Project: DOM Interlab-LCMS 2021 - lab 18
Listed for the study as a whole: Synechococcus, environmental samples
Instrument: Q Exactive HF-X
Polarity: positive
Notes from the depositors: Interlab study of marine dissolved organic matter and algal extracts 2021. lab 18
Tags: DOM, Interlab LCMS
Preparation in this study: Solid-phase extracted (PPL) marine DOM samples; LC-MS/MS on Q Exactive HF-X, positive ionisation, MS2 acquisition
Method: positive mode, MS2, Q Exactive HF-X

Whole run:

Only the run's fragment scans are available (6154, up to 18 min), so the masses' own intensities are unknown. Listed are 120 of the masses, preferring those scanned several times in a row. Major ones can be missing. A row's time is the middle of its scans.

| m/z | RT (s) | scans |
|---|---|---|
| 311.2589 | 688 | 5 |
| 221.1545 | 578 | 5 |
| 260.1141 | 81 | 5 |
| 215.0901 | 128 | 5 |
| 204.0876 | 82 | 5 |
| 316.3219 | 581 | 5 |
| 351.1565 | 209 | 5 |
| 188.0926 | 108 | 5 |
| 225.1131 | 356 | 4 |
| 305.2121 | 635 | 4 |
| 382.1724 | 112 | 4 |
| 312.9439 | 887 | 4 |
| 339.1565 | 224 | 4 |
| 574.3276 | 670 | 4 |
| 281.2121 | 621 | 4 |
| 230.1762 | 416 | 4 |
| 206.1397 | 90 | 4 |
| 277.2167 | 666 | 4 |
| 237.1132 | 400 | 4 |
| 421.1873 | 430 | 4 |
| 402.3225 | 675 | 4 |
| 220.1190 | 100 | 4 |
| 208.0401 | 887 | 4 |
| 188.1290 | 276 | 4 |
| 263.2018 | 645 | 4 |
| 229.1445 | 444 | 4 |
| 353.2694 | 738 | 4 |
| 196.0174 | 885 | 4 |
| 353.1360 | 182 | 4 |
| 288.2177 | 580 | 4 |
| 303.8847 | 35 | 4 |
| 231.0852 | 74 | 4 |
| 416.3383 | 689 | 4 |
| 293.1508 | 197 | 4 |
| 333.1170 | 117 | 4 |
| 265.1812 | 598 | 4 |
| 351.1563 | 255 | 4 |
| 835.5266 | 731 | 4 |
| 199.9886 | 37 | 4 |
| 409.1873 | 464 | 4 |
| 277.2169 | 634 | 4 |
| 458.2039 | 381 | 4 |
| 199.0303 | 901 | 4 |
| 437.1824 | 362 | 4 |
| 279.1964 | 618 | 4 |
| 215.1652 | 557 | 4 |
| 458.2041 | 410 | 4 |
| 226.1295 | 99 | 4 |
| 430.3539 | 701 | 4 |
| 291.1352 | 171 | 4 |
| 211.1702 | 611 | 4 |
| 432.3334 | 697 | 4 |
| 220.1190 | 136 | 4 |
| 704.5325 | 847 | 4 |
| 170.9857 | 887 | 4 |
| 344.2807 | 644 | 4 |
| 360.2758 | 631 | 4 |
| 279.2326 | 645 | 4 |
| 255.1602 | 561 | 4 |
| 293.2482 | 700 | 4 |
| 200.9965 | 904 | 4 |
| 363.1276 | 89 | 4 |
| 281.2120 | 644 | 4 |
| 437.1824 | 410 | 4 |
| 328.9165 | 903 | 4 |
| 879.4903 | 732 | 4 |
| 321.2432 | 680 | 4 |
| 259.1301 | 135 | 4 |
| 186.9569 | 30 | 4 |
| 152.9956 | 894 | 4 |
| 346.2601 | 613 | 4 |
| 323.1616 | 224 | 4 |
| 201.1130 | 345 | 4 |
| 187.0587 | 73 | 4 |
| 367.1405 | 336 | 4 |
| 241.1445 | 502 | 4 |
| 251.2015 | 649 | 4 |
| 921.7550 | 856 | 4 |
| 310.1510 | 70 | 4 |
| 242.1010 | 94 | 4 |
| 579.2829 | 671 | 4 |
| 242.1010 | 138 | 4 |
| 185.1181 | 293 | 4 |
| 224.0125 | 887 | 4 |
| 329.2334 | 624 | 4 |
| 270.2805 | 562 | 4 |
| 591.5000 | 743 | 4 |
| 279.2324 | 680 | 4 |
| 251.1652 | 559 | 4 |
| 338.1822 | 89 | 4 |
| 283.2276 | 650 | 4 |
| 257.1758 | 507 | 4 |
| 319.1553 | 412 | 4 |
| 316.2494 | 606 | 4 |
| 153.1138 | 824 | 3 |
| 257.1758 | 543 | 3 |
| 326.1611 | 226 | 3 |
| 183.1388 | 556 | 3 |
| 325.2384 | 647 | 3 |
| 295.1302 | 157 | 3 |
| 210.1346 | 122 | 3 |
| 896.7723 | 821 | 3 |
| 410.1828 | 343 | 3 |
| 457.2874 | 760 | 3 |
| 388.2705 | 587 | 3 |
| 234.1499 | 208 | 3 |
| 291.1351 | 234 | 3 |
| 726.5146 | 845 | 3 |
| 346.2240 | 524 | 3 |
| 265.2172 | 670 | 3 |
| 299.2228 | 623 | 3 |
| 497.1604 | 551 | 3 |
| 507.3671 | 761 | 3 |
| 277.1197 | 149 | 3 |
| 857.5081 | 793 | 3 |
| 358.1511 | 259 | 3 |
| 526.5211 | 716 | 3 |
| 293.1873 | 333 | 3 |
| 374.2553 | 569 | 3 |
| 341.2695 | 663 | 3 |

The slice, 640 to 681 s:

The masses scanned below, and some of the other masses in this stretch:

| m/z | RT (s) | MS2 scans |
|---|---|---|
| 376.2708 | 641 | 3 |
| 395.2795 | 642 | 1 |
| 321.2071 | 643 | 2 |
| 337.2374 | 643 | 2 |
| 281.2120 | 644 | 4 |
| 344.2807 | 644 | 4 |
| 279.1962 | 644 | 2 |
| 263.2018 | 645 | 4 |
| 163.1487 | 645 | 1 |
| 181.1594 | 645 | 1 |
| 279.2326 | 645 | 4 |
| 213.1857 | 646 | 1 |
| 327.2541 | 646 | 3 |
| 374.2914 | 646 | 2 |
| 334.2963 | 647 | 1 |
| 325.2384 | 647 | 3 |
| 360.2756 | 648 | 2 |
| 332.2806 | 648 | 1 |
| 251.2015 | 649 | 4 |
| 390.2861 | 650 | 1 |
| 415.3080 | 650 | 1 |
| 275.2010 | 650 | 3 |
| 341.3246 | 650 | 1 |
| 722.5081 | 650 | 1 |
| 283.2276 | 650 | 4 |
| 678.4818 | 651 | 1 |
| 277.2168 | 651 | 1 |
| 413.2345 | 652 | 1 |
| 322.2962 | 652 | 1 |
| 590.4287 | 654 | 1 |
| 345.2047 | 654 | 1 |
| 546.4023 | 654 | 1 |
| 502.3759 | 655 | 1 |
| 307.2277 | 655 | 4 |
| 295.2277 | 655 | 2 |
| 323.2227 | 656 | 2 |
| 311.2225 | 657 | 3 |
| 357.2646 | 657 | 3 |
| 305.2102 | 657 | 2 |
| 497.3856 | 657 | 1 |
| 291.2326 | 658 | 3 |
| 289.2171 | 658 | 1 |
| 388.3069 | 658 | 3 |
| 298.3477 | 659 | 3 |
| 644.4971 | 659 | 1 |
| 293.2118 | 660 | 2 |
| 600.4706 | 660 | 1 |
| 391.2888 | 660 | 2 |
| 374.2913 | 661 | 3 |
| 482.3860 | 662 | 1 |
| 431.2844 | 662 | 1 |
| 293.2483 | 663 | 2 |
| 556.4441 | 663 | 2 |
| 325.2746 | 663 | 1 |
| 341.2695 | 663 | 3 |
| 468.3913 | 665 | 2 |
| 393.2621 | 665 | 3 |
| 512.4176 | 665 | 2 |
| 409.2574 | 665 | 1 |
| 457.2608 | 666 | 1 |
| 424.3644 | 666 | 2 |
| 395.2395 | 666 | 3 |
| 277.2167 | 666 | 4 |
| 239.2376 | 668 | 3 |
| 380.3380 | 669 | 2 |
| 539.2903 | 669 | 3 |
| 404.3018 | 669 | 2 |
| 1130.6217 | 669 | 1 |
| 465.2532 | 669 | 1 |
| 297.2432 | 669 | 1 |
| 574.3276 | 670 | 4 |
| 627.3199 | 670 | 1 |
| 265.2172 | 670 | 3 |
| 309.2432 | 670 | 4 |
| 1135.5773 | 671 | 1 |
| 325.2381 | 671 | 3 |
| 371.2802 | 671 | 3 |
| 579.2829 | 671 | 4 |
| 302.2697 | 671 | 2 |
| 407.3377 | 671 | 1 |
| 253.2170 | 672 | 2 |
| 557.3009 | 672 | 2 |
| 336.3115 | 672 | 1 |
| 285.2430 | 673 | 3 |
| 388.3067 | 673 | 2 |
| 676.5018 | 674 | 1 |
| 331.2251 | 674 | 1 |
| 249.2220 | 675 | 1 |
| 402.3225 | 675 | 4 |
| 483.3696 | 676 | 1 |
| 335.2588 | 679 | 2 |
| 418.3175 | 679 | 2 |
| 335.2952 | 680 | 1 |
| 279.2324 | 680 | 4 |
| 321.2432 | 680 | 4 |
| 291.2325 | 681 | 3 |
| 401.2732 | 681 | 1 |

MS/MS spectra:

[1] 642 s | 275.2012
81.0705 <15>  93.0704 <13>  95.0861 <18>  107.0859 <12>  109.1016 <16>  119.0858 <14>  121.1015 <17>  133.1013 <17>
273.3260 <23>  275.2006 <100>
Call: Ion formula C18H27O2+; adduct and structure open.
Peaks: 275.2006 C18H27O2+ precursor; 133.1013 C10H13+; 119.0858 C9H11+; 109.1016 C8H13+; 107.0859 C8H11+; 95.0861 C7H11+; 93.0704 C7H9+; 81.0705 C6H9+

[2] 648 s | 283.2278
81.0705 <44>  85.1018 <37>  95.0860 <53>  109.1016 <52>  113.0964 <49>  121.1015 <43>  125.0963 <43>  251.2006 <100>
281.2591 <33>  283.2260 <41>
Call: A weak lead: FA 16:2;O methyl ester, C17H30O3, [M+H]+.
Peaks: 283.2260 C17H31O3+ precursor; 251.2006 C16H27O2+ (CH4O lost); 125.0963 C8H13O+; 113.0964 C7H13O+; 109.1016 C8H13+; 95.0860 C7H11+; 85.1018 C6H13+; 81.0705 C6H9+

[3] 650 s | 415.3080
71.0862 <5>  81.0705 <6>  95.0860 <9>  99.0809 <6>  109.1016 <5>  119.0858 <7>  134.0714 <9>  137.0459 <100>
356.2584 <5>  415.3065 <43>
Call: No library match. Candidate ion formulas, none certain: C24H39N4O2+, score 0.25. Fragments with one fitting formula: 134.0714 C7H8N3+, 119.0858 C9H11+, 99.0809 C6H11O+, 95.0860 C7H11+, 81.0705 C6H9+.

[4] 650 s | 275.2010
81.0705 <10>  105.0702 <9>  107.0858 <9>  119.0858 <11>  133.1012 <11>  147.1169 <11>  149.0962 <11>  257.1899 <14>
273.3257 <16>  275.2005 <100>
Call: Ion formula C18H27O2+; adduct and structure open.
Peaks: 275.2005 C18H27O2+ precursor; 257.1899 C18H25O+ (H2O lost); 149.0962 C10H13O+; 147.1169 C11H15+; 133.1012 C10H13+; 119.0858 C9H11+; 107.0858 C8H11+; 105.0702 C8H9+; 81.0705 C6H9+

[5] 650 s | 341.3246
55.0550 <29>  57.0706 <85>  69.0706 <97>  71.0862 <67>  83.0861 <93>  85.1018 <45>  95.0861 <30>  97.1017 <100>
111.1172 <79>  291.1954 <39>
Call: Best ion formula, uncertain: C22H45S+.
Peaks: 111.1172 C8H15+; 97.1017 C7H13+; 95.0861 C7H11+; 85.1018 C6H13+; 83.0861 C6H11+; 71.0862 C5H11+; 69.0706 C5H9+; 57.0706 C4H9+; 55.0550 C4H7+
Ranked candidates: 1-ethylsulfanyl-3,7,11,15-tetramethylhexadec-2-ene, CCSCC=C(C)CCCC(C)CCCC(C)CCCC(C)C as [M+H]+ (0.21); CC(=CC[S+](C)C)CCCC(C)CCCC(C)CCCC(C)C as [M]+ (0.07); something else (0.72)

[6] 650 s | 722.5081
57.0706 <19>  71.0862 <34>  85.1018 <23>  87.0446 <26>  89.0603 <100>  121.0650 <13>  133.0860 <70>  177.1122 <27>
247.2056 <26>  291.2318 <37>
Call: [M+NH4]+ of C37H68O12; a weak lead is CCCCCCCCCc1ccc(OCCOCCOCCOCCOCCOCCOCCOCCOCCOCCOCCO)cc1 or something close to it. Class: Phenol ethers.
Peaks: 291.2318 C19H31O2+; 247.2056 C17H27O+; 177.1122 C8H17O4+; 133.0860 C6H13O3+; 121.0650 C8H9O+; 89.0603 C4H9O2+; 87.0446 C4H7O2+; 85.1018 C6H13+; 71.0862 C5H11+; 57.0706 C4H9+
Ranked candidates for C37H68O12 [M+NH4]+: CCCCCCCCCc1ccc(OCCOCCOCCOCCOCCOCCOCCOCCOCCOCCOCCO)cc1 (0.37); CCCCCCC(C)(C)c1ccc(OCCOCCOCCOCCOCCOCCOCCOCCOCCOCCOCCO)cc1 (0.11); CCC(C)CCC(CC)c1ccc(OCCOCCOCCOCCOCCOCCOCCOCCOCCOCCOCCO)cc1 (0.06); something else (0.46)

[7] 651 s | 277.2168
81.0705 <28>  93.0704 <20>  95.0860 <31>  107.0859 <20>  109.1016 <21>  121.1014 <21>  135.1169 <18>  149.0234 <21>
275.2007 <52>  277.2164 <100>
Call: Ion formula C18H29O2+; adduct and structure open.
Peaks: 277.2164 C18H29O2+ precursor; 135.1169 C10H15+; 109.1016 C8H13+; 107.0859 C8H11+; 95.0860 C7H11+; 93.0704 C7H9+; 81.0705 C6H9+

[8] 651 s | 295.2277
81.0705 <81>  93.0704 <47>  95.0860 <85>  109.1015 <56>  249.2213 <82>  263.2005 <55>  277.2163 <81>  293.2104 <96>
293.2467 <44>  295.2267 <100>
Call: Ion formula C18H31O3+; adduct and structure open.
Peaks: 295.2267 C18H31O3+ precursor; 277.2163 C18H29O2+ (H2O lost); 263.2005 C17H27O2+ (CH4O lost); 249.2213 C17H29O+ (CH2O2 lost); 109.1015 C8H13+; 95.0860 C7H11+; 93.0704 C7H9+; 81.0705 C6H9+

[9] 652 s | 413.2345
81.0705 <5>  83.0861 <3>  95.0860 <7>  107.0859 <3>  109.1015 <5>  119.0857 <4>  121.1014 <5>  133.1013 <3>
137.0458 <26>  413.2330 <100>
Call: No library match. Candidate ion formulas, none certain: C26H29N4O+, score 0.18. Fragments with one fitting formula: 133.1013 C10H13+, 119.0857 C9H11+, 109.1015 C8H13+, 107.0859 C8H11+, 95.0860 C7H11+, 83.0861 C6H11+, 81.0705 C6H9+.

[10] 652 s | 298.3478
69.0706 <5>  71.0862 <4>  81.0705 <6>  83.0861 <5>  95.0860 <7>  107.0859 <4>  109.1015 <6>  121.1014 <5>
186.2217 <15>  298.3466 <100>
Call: Best ion formula, uncertain: C20H44N+.

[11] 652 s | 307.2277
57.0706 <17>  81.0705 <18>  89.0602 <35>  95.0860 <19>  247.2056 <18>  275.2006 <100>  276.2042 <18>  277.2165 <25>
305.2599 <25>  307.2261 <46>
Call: Ion formula C19H31O3+; adduct and structure open. This scan alone may not settle the call.
Peaks: 307.2261 C19H31O3+ precursor; 277.2165 C18H29O2+ (CH2O lost); 275.2006 C18H27O2+ (CH4O lost); 247.2056 C17H27O+ (C2H4O2 lost); 95.0860 C7H11+; 81.0705 C6H9+; 57.0706 C4H9+

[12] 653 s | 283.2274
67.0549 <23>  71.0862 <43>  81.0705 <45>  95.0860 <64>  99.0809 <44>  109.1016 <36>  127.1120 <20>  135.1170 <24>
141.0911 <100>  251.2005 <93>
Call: A weak lead: FA 16:2;O methyl ester, C17H30O3, [M+H]+.
Peaks: 251.2005 C16H27O2+ (CH4O lost); 141.0911 C8H13O2+; 135.1170 C10H15+; 127.1120 C8H15O+; 109.1016 C8H13+; 99.0809 C6H11O+; 95.0860 C7H11+; 81.0705 C6H9+; 71.0862 C5H11+; 67.0549 C5H7+

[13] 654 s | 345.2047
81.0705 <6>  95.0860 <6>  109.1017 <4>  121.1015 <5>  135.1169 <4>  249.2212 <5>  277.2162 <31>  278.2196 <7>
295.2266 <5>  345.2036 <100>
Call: Best ion formula, uncertain: C19H30NaO4+.
Peaks: 345.2036 C19H30NaO4+ precursor; 277.2162 C18H29O2+ (CHNaO2 lost); 249.2212 C17H29O+ (C2HNaO3 lost); 135.1169 C10H15+; 109.1017 C8H13+; 95.0860 C7H11+; 81.0705 C6H9+

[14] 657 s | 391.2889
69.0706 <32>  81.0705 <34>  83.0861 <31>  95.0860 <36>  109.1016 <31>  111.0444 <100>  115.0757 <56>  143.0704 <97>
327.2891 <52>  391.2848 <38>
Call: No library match. Candidate ion formulas, none certain: C21H43O4S+, score 0.44. Fragments with one fitting formula: 111.0444 C6H7O2+, 109.1016 C8H13+, 95.0860 C7H11+, 83.0861 C6H11+, 81.0705 C6H9+, 69.0706 C5H9+.

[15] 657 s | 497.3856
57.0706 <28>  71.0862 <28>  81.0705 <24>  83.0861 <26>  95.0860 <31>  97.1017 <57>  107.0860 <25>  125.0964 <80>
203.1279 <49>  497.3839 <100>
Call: Best ion formula, uncertain: C29H53O6+.
Peaks: 497.3839 C29H53O6+ precursor; 203.1279 C10H19O4+; 125.0964 C8H13O+; 107.0860 C8H11+; 97.1017 C7H13+; 95.0860 C7H11+; 83.0861 C6H11+; 81.0705 C6H9+; 71.0862 C5H11+; 57.0706 C4H9+

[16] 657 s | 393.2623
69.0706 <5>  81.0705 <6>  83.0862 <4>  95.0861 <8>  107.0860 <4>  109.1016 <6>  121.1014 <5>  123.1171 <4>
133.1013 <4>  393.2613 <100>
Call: Likely formula C21H38O5 ([M+Na]+, ion C21H38NaO5+).
Peaks: 393.2613 C21H38NaO5+ precursor; 133.1013 C10H13+; 123.1171 C9H15+; 109.1016 C8H13+; 107.0860 C8H11+; 95.0861 C7H11+; 83.0862 C6H11+; 81.0705 C6H9+; 69.0706 C5H9+

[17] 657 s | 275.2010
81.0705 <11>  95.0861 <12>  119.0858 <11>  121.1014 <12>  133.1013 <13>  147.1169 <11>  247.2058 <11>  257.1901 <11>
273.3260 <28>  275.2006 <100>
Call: Ion formula C18H27O2+; adduct and structure open.
Peaks: 275.2006 C18H27O2+ precursor; 257.1901 C18H25O+ (H2O lost); 247.2058 C17H27O+ (CO lost); 147.1169 C11H15+; 133.1013 C10H13+; 119.0858 C9H11+; 95.0861 C7H11+; 81.0705 C6H9+

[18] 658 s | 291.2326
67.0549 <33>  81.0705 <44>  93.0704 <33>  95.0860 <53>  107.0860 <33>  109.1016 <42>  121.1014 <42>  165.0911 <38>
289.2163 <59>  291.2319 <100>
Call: Ion formula C19H31O2+; adduct and structure open.
Peaks: 291.2319 C19H31O2+ precursor; 165.0911 C10H13O2+; 109.1016 C8H13+; 107.0860 C8H11+; 95.0860 C7H11+; 93.0704 C7H9+; 81.0705 C6H9+; 67.0549 C5H7+

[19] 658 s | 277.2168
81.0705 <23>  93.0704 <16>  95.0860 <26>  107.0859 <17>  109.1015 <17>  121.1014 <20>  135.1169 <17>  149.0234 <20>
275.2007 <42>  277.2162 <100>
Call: Ion formula C18H29O2+; adduct and structure open.
Peaks: 277.2162 C18H29O2+ precursor; 135.1169 C10H15+; 109.1015 C8H13+; 107.0859 C8H11+; 95.0860 C7H11+; 93.0704 C7H9+; 81.0705 C6H9+

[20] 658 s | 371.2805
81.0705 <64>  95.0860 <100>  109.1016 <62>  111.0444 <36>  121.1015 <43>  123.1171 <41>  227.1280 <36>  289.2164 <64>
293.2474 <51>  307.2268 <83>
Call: Likely formula C21H38O5 ([M+H]+, ion C21H39O5+). This ion alone may not settle the call.
Peaks: 307.2268 C19H31O3+; 293.2474 C19H33O2+ (C2H6O3 lost); 289.2164 C19H29O2+; 227.1280 C12H19O4+; 123.1171 C9H15+; 111.0444 C6H7O2+; 109.1016 C8H13+; 95.0860 C7H11+; 81.0705 C6H9+

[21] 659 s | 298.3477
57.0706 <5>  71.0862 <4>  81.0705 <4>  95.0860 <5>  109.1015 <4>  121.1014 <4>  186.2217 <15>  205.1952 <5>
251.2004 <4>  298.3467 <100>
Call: Best ion formula, uncertain: C20H44N+.

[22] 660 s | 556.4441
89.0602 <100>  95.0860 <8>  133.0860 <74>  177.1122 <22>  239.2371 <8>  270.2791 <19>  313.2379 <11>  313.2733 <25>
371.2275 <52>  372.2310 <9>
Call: [M+NH4]+ of C28H58O9; a weak lead is Octaethylene glycol monododecyl ether, CCCCCCCCCCCCOCCOCCOCCOCCOCCOCCOCCOCCO or something close to it. Class: Organooxygen compounds.
Peaks: 371.2275 C16H35O9+; 270.2791 C17H36NO+; 239.2371 C16H31O+; 177.1122 C8H17O4+; 133.0860 C6H13O3+; 95.0860 C7H11+; 89.0602 C4H9O2+

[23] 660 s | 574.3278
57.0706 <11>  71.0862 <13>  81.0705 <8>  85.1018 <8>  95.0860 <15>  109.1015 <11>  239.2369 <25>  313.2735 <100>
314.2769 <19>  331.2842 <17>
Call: A weak lead: SQMG 16:0, C25H48O11S, [M+NH4]+.
Peaks: 331.2842 C19H39O4+; 313.2735 C19H37O3+; 239.2369 C16H31O+; 109.1015 C8H13+; 95.0860 C7H11+; 85.1018 C6H13+; 81.0705 C6H9+; 71.0862 C5H11+; 57.0706 C4H9+

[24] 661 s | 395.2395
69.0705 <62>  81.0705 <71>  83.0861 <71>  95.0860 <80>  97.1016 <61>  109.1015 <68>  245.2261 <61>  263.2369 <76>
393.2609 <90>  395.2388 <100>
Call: Best ion formula, uncertain: C20H36NaO6+. This ion alone may not settle the call.
Peaks: 395.2388 C20H36NaO6+ precursor; 263.2369 C18H31O+; 245.2261 C18H29+; 109.1015 C8H13+; 97.1016 C7H13+; 95.0860 C7H11+; 83.0861 C6H11+; 81.0705 C6H9+; 69.0705 C5H9+

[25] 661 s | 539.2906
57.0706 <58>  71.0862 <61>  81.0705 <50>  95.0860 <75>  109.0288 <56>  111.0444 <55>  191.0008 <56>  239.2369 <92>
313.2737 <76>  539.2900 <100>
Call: Comes out with scan 23, and the two masses fit one molecule, C25H48O11S, as [M+NH4]+ there and [M+H-H2O]+ here. The ion is then C25H47O10S+.
Peaks: 539.2900 C25H47O10S+ precursor; 313.2737 C19H37O3+; 239.2369 C16H31O+; 191.0008 C6H7O5S+; 111.0444 C6H7O2+; 109.0288 C6H5O2+; 95.0860 C7H11+; 81.0705 C6H9+; 71.0862 C5H11+; 57.0706 C4H9+

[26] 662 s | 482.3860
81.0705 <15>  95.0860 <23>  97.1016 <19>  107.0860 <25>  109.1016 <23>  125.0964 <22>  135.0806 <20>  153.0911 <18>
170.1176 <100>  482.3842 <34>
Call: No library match. Candidate ion formulas, none certain: C28H52NO5+, score 0.87. Under C28H52NO5+: fragments: 170.1176 C9H16NO2+, 153.0911 C9H13O2+, 135.0806 C9H11O+, 125.0964 C8H13O+, 109.1016 C8H13+, 107.0860 C8H11+, 97.1016 C7H13+, 95.0860 C7H11+, 81.0705 C6H9+.

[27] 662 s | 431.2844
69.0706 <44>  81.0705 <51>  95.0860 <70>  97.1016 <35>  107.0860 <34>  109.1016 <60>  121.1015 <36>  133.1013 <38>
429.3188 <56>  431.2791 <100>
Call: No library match. No formula scored well. Fragments with one fitting formula: 133.1013 C10H13+, 109.1016 C8H13+, 107.0860 C8H11+, 97.1016 C7H13+, 95.0860 C7H11+, 81.0705 C6H9+, 69.0706 C5H9+.

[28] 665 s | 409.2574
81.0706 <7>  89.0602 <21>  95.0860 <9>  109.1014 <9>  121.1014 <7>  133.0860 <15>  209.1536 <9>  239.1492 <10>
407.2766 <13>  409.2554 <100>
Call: Best ion formula, uncertain: C21H38NaO6+. This ion alone may not settle the call.
Peaks: 409.2554 C21H38NaO6+ precursor; 239.1492 C10H23O6+; 209.1536 C13H21O2+; 109.1014 C8H13+; 95.0860 C7H11+; 81.0706 C6H9+

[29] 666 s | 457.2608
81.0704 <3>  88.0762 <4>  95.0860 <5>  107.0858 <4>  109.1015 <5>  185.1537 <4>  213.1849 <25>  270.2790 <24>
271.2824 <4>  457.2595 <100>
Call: Best ion formula, uncertain: C27H37O6+.
Peaks: 457.2595 C27H37O6+ precursor; 213.1849 C13H25O2+; 185.1537 C11H21O2+; 109.1015 C8H13+; 107.0858 C8H11+; 95.0860 C7H11+; 81.0704 C6H9+

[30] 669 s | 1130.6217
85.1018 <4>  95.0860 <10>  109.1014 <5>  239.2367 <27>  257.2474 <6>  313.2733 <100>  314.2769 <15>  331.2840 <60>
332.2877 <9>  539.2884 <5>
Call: Appears at about the same time as scan 23, and the two masses fit one molecule, C25H48O11S, as [M+NH4]+ there and [2M+NH4]+ here. A weak lead: SQMG 16:0, C25H48O11S, [2M+NH4]+. This ion alone may not settle the call.
Peaks: 331.2840 C19H39O4+; 313.2733 C19H37O3+; 257.2474 C16H33O2+; 239.2367 C16H31O+; 109.1014 C8H13+; 95.0860 C7H11+; 85.1018 C6H13+

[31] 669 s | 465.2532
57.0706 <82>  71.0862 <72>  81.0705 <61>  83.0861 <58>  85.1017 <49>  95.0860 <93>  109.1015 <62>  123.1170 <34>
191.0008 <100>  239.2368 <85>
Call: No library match. Candidate ion formulas, none certain: C22H41O8S+, score 0.09. Fragments with one fitting formula: 123.1170 C9H15+, 109.1015 C8H13+, 95.0860 C7H11+, 85.1017 C6H13+, 83.0861 C6H11+, 81.0705 C6H9+, 71.0862 C5H11+, 57.0706 C4H9+.

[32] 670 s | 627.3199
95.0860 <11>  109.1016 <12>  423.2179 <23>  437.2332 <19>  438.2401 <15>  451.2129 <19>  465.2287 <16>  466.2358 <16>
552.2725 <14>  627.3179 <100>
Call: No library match. No formula scored well. Fragments with one fitting formula: 109.1016 C8H13+, 95.0860 C7H11+.

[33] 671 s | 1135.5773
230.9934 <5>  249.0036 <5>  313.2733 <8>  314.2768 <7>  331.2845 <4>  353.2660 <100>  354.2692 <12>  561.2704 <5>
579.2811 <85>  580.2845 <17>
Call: Comes out with scan 23, and the two masses fit one molecule, C25H48O11S, as [M+NH4]+ there and [2M+Na]+ here. That would make the ion C50H96NaO22S2+.

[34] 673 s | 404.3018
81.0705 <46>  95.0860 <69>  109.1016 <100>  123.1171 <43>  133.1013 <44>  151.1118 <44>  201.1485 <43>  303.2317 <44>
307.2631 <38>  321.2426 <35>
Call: Best ion formula, uncertain: C21H42NO6+.
Peaks: 321.2426 C20H33O3+; 307.2631 C20H35O2+; 303.2317 C20H31O2+; 201.1485 C11H21O3+; 151.1118 C10H15O+; 133.1013 C10H13+; 123.1171 C9H15+; 109.1016 C8H13+; 95.0860 C7H11+; 81.0705 C6H9+

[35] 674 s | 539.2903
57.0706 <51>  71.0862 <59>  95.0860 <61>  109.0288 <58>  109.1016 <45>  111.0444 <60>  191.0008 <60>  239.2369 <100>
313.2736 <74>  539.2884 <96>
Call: This mass peaks at the same time as that of scan 23, and together they fit one molecule, C25H48O11S, as [M+NH4]+ there and [M+H-H2O]+ here. So this ion is probably C25H47O10S+.
Peaks: 539.2884 C25H47O10S+ precursor; 313.2736 C19H37O3+; 239.2369 C16H31O+; 191.0008 C6H7O5S+; 111.0444 C6H7O2+; 109.1016 C8H13+; 109.0288 C6H5O2+; 95.0860 C7H11+; 71.0862 C5H11+; 57.0706 C4H9+

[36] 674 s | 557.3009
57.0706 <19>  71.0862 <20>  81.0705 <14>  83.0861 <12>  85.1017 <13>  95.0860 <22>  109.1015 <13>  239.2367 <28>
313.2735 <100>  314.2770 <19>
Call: This mass peaks at the same time as that of scan 23, and together they fit one molecule, C25H48O11S, as [M+NH4]+ there and [M+H]+ here. Probably SQMG 16:0, C25H48O11S, as [M+H]+.
Peaks: 313.2735 C19H37O3+; 239.2367 C16H31O+; 109.1015 C8H13+; 95.0860 C7H11+; 85.1017 C6H13+; 83.0861 C6H11+; 81.0705 C6H9+; 71.0862 C5H11+; 57.0706 C4H9+

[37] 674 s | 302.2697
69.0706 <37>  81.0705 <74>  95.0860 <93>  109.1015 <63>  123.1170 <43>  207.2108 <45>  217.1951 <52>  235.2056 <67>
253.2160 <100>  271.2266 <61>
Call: Likely formula C17H32O3 ([M+NH4]+, ion C17H36NO3+).
Peaks: 271.2266 C16H31O3+ (CH5N lost); 253.2160 C16H29O2+; 235.2056 C16H27O+; 217.1951 C16H25+; 207.2108 C15H27+; 123.1170 C9H15+; 109.1015 C8H13+; 95.0860 C7H11+; 81.0705 C6H9+; 69.0706 C5H9+

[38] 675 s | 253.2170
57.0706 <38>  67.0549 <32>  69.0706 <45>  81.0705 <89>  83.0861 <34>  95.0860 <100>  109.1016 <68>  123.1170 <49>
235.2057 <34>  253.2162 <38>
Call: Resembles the [M+H-2H2O]+ spectrum of 8-hydroxy-8-(3-octyloxiran-2-yl)octanoic acid (CCCCCCCCC1OC1C(O)CCCCCCC(=O)O, m/z 279.2319); the precursor differs by -C2H2. Ion formula C16H29O2+. Treat the relationship as a lead only.
Peaks: 253.2162 C16H29O2+ precursor; 235.2057 C16H27O+ (H2O lost); 123.1170 C9H15+; 109.1016 C8H13+; 95.0860 C7H11+; 83.0861 C6H11+; 81.0705 C6H9+; 69.0706 C5H9+; 67.0549 C5H7+; 57.0706 C4H9+

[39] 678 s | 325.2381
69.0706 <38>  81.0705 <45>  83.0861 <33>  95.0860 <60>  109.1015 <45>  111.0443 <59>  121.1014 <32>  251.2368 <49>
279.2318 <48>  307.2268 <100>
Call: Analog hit: FA 18:3;O | [M+H]+ | delta +30.0106 | +CH2O. So [M+H]+ of C19H32O4. Treat the relationship as a lead only.
Peaks: 307.2268 C19H31O3+ (H2O lost); 279.2318 C18H31O2+ (CH2O2 lost); 111.0443 C6H7O2+; 109.1015 C8H13+; 95.0860 C7H11+; 83.0861 C6H11+; 81.0705 C6H9+; 69.0706 C5H9+

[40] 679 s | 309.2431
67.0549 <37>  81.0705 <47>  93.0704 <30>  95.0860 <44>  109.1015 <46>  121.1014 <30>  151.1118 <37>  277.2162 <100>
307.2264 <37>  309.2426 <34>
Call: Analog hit: FA 18:1;O methyl ester | [M+H-H2O]+ | delta +13.9793 | +O -H2. Ion formula C19H33O3+. Reads as CH2 oxidized to a carbonyl. The link is tentative.
Peaks: 309.2426 C19H33O3+ precursor; 277.2162 C18H29O2+ (CH4O lost); 151.1118 C10H15O+; 109.1015 C8H13+; 95.0860 C7H11+; 93.0704 C7H9+; 81.0705 C6H9+; 67.0549 C5H7+

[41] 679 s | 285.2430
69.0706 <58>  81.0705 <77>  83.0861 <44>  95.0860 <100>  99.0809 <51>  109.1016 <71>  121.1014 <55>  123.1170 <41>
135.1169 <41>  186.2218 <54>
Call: Comes out with scan 37, and together they fit one molecule, C17H32O3, as [M+NH4]+ there and [M+H]+ here. So this ion is probably C17H33O3+.
Peaks: 135.1169 C10H15+; 123.1170 C9H15+; 109.1016 C8H13+; 99.0809 C6H11O+; 95.0860 C7H11+; 83.0861 C6H11+; 81.0705 C6H9+; 69.0706 C5H9+

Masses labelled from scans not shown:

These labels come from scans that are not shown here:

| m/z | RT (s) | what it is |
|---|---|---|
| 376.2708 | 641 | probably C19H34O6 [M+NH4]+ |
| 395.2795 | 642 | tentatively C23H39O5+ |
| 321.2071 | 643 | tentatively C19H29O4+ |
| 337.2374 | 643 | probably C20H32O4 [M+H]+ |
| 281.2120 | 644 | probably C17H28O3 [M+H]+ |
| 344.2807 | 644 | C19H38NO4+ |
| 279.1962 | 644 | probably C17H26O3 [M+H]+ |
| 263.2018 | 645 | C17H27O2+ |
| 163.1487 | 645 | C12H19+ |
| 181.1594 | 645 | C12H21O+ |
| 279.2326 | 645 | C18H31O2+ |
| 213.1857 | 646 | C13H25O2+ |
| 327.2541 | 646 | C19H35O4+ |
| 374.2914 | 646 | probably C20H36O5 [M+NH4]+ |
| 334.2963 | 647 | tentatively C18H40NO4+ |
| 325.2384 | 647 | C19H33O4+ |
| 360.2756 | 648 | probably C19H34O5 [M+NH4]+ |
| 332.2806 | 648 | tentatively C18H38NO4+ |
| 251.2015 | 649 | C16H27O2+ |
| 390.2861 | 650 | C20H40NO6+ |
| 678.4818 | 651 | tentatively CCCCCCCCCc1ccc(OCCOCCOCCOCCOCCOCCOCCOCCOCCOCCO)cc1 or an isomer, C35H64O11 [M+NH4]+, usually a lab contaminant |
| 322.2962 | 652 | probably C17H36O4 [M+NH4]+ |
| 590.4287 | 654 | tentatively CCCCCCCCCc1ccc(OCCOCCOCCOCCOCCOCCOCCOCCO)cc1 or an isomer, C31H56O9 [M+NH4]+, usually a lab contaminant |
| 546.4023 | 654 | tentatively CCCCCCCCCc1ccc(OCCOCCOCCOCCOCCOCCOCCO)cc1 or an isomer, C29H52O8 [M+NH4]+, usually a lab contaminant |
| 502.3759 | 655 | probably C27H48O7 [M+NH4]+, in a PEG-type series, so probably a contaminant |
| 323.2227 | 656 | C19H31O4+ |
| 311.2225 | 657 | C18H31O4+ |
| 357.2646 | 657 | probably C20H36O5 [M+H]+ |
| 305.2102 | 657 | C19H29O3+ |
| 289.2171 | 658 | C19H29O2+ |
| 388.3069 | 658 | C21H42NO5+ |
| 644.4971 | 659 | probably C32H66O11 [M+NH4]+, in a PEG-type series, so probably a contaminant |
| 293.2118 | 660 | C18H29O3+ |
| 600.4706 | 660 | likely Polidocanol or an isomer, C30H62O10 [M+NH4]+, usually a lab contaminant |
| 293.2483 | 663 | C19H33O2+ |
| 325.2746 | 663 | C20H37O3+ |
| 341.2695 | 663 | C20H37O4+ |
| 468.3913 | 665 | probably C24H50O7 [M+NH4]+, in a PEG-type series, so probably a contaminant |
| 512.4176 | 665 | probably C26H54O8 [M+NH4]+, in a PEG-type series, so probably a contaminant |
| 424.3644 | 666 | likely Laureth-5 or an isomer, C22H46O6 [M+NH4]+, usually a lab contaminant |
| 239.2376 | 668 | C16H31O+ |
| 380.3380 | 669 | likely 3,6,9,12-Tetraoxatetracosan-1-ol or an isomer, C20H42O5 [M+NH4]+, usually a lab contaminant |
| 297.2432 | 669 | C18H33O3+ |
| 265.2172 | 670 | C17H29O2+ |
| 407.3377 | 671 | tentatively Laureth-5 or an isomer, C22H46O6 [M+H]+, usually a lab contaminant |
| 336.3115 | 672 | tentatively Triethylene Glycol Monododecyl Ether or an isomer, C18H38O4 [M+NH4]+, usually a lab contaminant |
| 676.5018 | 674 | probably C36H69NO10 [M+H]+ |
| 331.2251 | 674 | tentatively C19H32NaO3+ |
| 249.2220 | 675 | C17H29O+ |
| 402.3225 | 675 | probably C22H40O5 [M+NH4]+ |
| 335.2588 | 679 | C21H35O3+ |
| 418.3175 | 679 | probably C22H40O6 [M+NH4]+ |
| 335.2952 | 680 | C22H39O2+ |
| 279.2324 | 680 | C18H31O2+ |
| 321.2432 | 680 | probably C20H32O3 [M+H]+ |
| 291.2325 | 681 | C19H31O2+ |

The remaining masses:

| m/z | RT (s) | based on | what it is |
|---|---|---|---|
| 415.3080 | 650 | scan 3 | unknown |
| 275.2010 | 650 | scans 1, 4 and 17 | C18H27O2+ |
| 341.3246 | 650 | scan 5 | tentatively C22H45S+ |
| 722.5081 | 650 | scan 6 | tentatively CCCCCCCCCc1ccc(OCCOCCOCCOCCOCCOCCOCCOCCOCCOCCOCCO)cc1 or an isomer, C37H68O12 [M+NH4]+, usually a lab contaminant |
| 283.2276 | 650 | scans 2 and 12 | tentatively FA 16:2;O methyl ester, C17H30O3 [M+H]+ |
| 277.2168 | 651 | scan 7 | C18H29O2+ |
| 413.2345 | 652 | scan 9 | unknown |
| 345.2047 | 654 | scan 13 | tentatively C19H30NaO4+ |
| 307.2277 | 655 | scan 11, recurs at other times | probably C19H31O3+ (perhaps background, or a peak's tail) |
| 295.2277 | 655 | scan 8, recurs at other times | C18H31O3+ (perhaps background, or a peak's tail) |
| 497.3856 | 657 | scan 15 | tentatively C29H53O6+ |
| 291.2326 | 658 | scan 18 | C19H31O2+ |
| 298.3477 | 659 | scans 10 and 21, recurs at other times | tentatively C20H44N+ (perhaps background, or a peak's tail) |
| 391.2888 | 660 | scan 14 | unknown |
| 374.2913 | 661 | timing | probably [M+NH4]+ of the molecule that gives 357.2646 (C20H36O5) |
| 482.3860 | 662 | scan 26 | unknown |
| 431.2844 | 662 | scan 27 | unknown |
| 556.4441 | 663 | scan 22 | tentatively Octaethylene glycol monododecyl ether or an isomer, C28H58O9 [M+NH4]+, usually a lab contaminant |
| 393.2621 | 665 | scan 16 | probably C21H38O5 [M+Na]+ |
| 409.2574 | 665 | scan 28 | tentatively C21H38NaO6+ |
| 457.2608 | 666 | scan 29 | tentatively C27H37O6+ |
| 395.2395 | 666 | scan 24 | tentatively C20H36NaO6+ |
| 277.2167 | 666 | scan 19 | C18H29O2+ |
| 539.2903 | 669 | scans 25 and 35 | tentatively C25H47O10S+ |
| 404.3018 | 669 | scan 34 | tentatively C21H42NO6+ |
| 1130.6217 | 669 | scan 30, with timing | probably [2M+NH4]+ of the molecule that gives 557.3009 (likely SQMG 16:0) |
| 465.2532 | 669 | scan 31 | unknown |
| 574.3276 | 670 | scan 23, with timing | probably [M+NH4]+ of the molecule that gives 557.3009 (likely SQMG 16:0) |
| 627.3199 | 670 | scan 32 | unknown |
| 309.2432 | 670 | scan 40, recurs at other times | C19H33O3+ (perhaps background, or a peak's tail) |
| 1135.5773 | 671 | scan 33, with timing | probably [2M+Na]+ of the molecule that gives 557.3009 (likely SQMG 16:0) |
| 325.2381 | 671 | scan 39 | probably C19H32O4 [M+H]+ |
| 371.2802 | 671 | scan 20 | probably C21H38O5 [M+H]+ |
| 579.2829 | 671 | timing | probably [M+Na]+ of the molecule that gives 557.3009 (likely SQMG 16:0) |
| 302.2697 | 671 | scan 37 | probably C17H32O3 [M+NH4]+ |
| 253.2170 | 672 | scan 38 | C16H29O2+ |
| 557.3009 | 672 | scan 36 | likely SQMG 16:0, C25H48O11S [M+H]+ |
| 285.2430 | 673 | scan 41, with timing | probably [M+H]+ of the molecule that gives 302.2697 (C17H32O3) |
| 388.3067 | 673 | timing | probably [M+NH4]+ of the molecule that gives 371.2802 (C21H38O5) |
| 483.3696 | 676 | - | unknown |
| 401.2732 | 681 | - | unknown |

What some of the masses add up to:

- At 657 s, 2 masses probably come from one molecule, C20H36O5: 357.2646 [M+H]+ and 374.2913 [M+NH4]+.
- At 671 s, 2 masses probably come from one molecule, C21H38O5: 371.2802 [M+H]+ and 388.3067 [M+NH4]+.
- At 671 s, 2 masses probably come from one molecule, C17H32O3: 302.2697 [M+NH4]+ and 285.2430 [M+H]+.
- At 672 s, 5 masses probably come from one molecule, likely SQMG 16:0 (C25H48O11S): 557.3009 [M+H]+, 579.2829 [M+Na]+, 574.3276 [M+NH4]+, 1135.5773 [2M+Na]+ and 1130.6217 [2M+NH4]+.